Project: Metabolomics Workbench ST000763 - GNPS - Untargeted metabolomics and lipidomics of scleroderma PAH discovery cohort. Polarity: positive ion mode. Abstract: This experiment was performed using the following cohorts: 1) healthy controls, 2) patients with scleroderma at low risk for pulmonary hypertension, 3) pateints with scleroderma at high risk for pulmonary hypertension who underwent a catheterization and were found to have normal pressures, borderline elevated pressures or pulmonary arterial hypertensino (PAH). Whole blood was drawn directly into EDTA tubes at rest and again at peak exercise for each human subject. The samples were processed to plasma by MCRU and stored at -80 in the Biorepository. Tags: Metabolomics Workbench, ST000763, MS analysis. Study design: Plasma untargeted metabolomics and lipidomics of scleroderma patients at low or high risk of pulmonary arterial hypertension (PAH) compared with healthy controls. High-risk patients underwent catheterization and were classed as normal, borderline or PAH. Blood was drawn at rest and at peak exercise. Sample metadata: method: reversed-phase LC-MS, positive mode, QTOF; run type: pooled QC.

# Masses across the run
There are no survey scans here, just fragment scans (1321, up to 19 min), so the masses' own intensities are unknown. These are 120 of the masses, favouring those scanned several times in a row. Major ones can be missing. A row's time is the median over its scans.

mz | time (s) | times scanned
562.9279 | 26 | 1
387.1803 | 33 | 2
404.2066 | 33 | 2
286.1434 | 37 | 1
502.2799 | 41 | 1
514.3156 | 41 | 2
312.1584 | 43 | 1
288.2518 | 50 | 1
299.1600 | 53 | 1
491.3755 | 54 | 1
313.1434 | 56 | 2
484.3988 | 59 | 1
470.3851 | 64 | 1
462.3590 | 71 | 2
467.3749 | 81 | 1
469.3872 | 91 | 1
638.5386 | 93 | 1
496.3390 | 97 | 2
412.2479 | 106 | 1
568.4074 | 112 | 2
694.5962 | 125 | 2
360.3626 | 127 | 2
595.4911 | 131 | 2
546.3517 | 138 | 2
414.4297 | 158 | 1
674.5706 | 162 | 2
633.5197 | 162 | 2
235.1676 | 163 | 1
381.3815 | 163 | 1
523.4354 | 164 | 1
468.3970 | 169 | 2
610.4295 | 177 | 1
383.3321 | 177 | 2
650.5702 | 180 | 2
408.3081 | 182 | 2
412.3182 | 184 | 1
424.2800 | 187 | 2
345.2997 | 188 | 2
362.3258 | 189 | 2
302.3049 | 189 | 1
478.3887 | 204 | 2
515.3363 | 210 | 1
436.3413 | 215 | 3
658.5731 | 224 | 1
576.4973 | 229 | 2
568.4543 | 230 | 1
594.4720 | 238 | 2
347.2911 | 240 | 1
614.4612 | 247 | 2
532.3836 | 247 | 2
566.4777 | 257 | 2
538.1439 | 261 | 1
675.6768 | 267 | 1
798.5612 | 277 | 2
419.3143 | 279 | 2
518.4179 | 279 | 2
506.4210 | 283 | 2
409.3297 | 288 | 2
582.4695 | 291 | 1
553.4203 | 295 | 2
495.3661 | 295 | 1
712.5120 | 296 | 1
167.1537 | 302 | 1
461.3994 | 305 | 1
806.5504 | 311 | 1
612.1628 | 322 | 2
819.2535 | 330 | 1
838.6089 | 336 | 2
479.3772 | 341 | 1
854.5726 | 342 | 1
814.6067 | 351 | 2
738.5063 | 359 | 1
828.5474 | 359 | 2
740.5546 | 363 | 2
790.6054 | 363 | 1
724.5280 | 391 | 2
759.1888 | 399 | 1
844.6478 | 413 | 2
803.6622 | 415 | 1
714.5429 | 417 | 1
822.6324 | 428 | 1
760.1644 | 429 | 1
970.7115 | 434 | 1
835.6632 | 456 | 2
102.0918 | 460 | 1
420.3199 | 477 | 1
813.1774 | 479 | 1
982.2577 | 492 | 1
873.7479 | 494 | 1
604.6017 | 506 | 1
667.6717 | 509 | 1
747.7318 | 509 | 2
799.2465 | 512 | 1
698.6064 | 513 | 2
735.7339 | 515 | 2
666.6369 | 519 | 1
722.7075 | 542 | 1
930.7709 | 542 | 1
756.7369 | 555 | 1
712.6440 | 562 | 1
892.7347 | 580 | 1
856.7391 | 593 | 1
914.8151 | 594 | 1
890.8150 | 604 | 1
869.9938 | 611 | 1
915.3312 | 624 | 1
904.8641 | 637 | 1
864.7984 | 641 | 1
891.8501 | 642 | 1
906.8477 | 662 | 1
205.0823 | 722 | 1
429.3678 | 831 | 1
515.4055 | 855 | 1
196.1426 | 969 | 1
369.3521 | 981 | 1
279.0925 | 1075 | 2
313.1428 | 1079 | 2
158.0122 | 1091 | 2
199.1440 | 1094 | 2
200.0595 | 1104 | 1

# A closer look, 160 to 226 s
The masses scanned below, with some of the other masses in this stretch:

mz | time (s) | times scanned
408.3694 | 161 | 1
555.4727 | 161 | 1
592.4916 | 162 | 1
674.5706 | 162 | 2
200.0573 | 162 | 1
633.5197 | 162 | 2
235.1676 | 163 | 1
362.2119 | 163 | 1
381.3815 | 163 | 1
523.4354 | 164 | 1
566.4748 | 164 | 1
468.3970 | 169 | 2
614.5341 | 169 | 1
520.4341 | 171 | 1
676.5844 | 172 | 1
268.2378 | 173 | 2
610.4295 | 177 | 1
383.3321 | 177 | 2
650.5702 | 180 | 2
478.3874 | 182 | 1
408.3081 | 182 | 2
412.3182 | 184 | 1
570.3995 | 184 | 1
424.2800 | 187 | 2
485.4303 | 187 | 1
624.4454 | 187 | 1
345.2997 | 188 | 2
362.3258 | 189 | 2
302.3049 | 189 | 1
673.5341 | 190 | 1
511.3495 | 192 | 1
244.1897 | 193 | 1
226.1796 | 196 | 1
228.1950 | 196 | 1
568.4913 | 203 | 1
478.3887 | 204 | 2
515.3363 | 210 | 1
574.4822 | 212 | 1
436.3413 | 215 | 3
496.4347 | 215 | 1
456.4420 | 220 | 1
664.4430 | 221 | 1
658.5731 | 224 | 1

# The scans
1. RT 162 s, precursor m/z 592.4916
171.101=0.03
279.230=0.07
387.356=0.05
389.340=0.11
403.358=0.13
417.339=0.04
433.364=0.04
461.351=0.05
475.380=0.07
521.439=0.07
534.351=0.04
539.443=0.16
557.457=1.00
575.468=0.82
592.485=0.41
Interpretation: Ion C36H66NO5+, likely [M+NH4]+ of C36H62O5; structure open. Confidence 0.91.

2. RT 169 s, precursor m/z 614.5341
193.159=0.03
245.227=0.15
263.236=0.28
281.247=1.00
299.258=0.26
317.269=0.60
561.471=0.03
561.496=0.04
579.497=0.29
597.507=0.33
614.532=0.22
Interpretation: Ion C36H72NO6+, likely [M+NH4]+ of C36H68O6; structure open. Confidence 0.91.

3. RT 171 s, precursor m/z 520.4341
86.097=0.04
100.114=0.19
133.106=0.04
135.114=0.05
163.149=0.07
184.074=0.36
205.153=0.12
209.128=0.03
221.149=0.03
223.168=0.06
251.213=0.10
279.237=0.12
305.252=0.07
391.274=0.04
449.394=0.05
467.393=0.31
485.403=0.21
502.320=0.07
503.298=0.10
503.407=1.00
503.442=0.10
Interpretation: Fragments with one fitting formula: 163.149 C12H19+. No confident formula. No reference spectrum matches.

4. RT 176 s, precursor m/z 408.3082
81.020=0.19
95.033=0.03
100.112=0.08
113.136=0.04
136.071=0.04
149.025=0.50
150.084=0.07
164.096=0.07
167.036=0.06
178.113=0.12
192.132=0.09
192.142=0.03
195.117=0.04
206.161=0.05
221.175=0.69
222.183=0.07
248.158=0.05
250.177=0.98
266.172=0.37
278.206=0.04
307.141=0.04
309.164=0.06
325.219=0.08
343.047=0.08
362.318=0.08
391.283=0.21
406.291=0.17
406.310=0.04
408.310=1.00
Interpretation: Neutral losses: NH3 to 391.283. Tentative composition C24H42NO4+. This scan alone may not settle the call.

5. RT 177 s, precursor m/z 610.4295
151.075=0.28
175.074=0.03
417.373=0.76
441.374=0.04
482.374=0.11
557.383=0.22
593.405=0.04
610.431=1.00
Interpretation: Ion C34H60NO8+, likely [M+NH4]+ of C34H56O8; structure open. Confidence 1.00. Likely class: Prenol lipids.
Possible structures for C34H56O8 [M+NH4]+ (probability): Cc1c(OC2OC(C(=O)O)C(O)C(O)C2O)cc2c(c1C)OC(C)(CCCC(C)CCCC(C)CCCC(C)C)CC2 (in silico) 0.19; none of these 0.81

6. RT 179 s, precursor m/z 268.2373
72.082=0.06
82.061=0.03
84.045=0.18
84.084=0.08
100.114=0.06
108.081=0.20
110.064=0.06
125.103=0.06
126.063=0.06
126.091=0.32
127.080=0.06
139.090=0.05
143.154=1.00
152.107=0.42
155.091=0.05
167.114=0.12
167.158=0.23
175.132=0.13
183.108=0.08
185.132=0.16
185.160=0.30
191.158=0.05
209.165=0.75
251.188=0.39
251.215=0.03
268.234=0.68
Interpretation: Neutral losses: C3H9N to 209.165. Fragments with one fitting formula: 143.154 C8H19N2+, 108.081 C7H10N+, 84.045 C4H6NO+, 72.082 C4H10N+. Formula candidates: C15H30N3O+, score 0.17. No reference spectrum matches.

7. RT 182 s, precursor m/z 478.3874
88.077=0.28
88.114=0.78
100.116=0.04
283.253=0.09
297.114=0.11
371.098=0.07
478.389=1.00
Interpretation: The ion is C29H52NO4+. This scan alone may not settle the call.

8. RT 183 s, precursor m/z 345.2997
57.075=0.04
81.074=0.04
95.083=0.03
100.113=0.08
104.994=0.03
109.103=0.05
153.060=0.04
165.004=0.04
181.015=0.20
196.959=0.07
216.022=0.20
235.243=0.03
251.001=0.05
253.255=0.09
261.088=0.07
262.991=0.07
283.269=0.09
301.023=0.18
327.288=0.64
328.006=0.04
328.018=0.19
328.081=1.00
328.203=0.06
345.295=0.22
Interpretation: The ion is C20H41O4+. This scan alone may not settle the call. Some main peaks are unassigned, so the spectrum may be mixed.

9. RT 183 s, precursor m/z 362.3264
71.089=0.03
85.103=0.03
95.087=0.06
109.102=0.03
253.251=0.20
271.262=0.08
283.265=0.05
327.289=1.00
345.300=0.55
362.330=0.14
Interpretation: Tentatively the lipid MG 17:0 (C20H40O4, [M+NH4]+). This ion alone may not settle the call. Confidence 0.52.

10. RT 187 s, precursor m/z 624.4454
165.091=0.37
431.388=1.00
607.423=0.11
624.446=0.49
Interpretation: Peaks explained: 607.423 C35H59O8+, 431.388 C29H51O2+, 165.091 C10H13O2+. Ion C35H62NO8+, likely [M+NH4]+ of C35H58O8; structure open. Confidence 1.00. Likely class: Prenol lipids.
Possible structures for C35H58O8 [M+NH4]+ (probability): Cc1c(C)c2c(c(C)c1OC1OC(C(=O)O)C(O)C(O)C1O)CCC(C)(CCCC(C)CCCC(C)CCCC(C)C)O2 (in silico) 0.23; none of these 0.77

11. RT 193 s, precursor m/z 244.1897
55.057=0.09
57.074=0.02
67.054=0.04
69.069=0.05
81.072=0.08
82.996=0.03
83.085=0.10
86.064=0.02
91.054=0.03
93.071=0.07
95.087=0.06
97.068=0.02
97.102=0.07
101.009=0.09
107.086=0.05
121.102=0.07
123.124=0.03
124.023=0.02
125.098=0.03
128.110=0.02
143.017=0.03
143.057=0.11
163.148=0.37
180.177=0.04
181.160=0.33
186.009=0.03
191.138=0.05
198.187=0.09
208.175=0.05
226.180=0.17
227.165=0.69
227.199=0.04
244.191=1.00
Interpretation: The ion is C13H26NO3+. Confidence 1.00. Likely class: Fatty Acyls.
Possible structures for C13H25NO3 [M+H]+ (probability): 13-amino-13-oxotridecanoic acid, NC(=O)CCCCCCCCCCCC(=O)O (in silico) 0.11; none of these 0.89

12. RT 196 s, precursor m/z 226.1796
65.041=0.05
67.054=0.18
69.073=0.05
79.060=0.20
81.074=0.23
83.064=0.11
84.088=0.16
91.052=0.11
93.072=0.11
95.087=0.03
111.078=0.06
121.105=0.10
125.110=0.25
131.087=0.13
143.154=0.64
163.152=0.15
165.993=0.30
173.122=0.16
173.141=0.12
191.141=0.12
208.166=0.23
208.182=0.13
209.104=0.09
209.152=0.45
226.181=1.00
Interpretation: Fragment formulas: 95.087 C7H11+, 67.054 C5H7+. Tentative composition C13H24NO2+.

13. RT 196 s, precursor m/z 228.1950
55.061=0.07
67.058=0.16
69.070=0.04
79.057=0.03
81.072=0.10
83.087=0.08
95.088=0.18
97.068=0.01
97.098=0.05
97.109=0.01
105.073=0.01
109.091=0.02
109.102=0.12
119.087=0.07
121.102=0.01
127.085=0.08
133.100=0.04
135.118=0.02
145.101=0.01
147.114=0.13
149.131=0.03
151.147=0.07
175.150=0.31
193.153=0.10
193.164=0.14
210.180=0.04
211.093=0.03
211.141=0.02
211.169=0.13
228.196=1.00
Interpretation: Neutral losses: NH3 to 211.169. The ion is C13H26NO2+. This scan alone may not settle the call.

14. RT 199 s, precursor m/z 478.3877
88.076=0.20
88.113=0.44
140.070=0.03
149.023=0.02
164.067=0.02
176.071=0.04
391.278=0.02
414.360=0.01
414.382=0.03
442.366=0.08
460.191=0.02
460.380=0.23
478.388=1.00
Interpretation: The ion is C29H52NO4+. Confidence 0.98.

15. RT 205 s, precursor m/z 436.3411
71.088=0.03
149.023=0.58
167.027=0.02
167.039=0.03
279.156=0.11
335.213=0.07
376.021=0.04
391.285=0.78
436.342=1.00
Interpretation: Neutral losses: C2H7N to 391.285. Tentative composition C26H46NO4+. This scan alone may not settle the call. Confidence 0.69.

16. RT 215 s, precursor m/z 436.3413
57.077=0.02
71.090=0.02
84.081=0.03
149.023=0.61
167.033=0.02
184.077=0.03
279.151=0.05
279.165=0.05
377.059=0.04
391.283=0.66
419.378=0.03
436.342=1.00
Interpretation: Tentative composition C26H46NO4+. This scan alone may not settle the call.

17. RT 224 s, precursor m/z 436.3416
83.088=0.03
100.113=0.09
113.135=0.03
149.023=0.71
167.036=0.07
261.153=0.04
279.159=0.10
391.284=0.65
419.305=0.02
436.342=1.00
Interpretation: Ion C26H46NO4+, likely [M+NH4]+ of C26H42O4; structure open. Confidence 0.93. Likely class: Benzene and substituted derivatives.

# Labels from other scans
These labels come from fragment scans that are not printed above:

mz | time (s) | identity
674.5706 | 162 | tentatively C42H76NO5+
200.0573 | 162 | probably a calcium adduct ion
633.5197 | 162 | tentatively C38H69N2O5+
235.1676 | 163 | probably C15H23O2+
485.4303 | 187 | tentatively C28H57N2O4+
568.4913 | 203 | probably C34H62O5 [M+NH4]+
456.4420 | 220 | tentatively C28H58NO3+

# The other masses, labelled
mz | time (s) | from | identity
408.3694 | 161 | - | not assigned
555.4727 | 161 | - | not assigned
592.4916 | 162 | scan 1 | probably C36H62O5 [M+NH4]+
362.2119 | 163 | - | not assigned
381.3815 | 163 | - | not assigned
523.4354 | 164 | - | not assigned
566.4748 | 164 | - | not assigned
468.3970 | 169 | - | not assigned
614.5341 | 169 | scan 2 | probably C36H68O6 [M+NH4]+
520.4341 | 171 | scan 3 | not assigned
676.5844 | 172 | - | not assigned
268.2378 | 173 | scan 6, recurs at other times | not assigned (perhaps background, or a peak's tail)
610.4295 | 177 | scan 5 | probably C34H56O8 [M+NH4]+
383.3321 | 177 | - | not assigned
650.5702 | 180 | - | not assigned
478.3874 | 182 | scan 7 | probably C29H52NO4+
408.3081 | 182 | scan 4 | tentatively C24H42NO4+
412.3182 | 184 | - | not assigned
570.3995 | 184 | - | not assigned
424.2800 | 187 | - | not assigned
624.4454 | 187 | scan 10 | probably C35H58O8 [M+NH4]+
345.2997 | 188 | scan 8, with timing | probably [M+H]+ of the molecule that gives 362.3258 (tentatively MG 17:0)
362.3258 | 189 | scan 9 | tentatively MG 17:0, C20H40O4 [M+NH4]+
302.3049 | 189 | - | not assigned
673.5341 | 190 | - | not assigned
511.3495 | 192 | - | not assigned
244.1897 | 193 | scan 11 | C13H26NO3+
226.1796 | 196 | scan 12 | tentatively C13H24NO2+
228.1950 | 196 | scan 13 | probably C13H26NO2+
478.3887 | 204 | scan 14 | C29H52NO4+
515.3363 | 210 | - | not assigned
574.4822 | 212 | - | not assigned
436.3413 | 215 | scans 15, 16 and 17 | probably C26H42O4 [M+NH4]+
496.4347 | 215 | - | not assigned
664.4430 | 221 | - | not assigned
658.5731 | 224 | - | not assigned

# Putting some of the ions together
- At 189 s, 2 masses probably come from one molecule, tentatively MG 17:0 (C20H40O4): 362.3258 [M+NH4]+ and 345.2997 [M+H]+.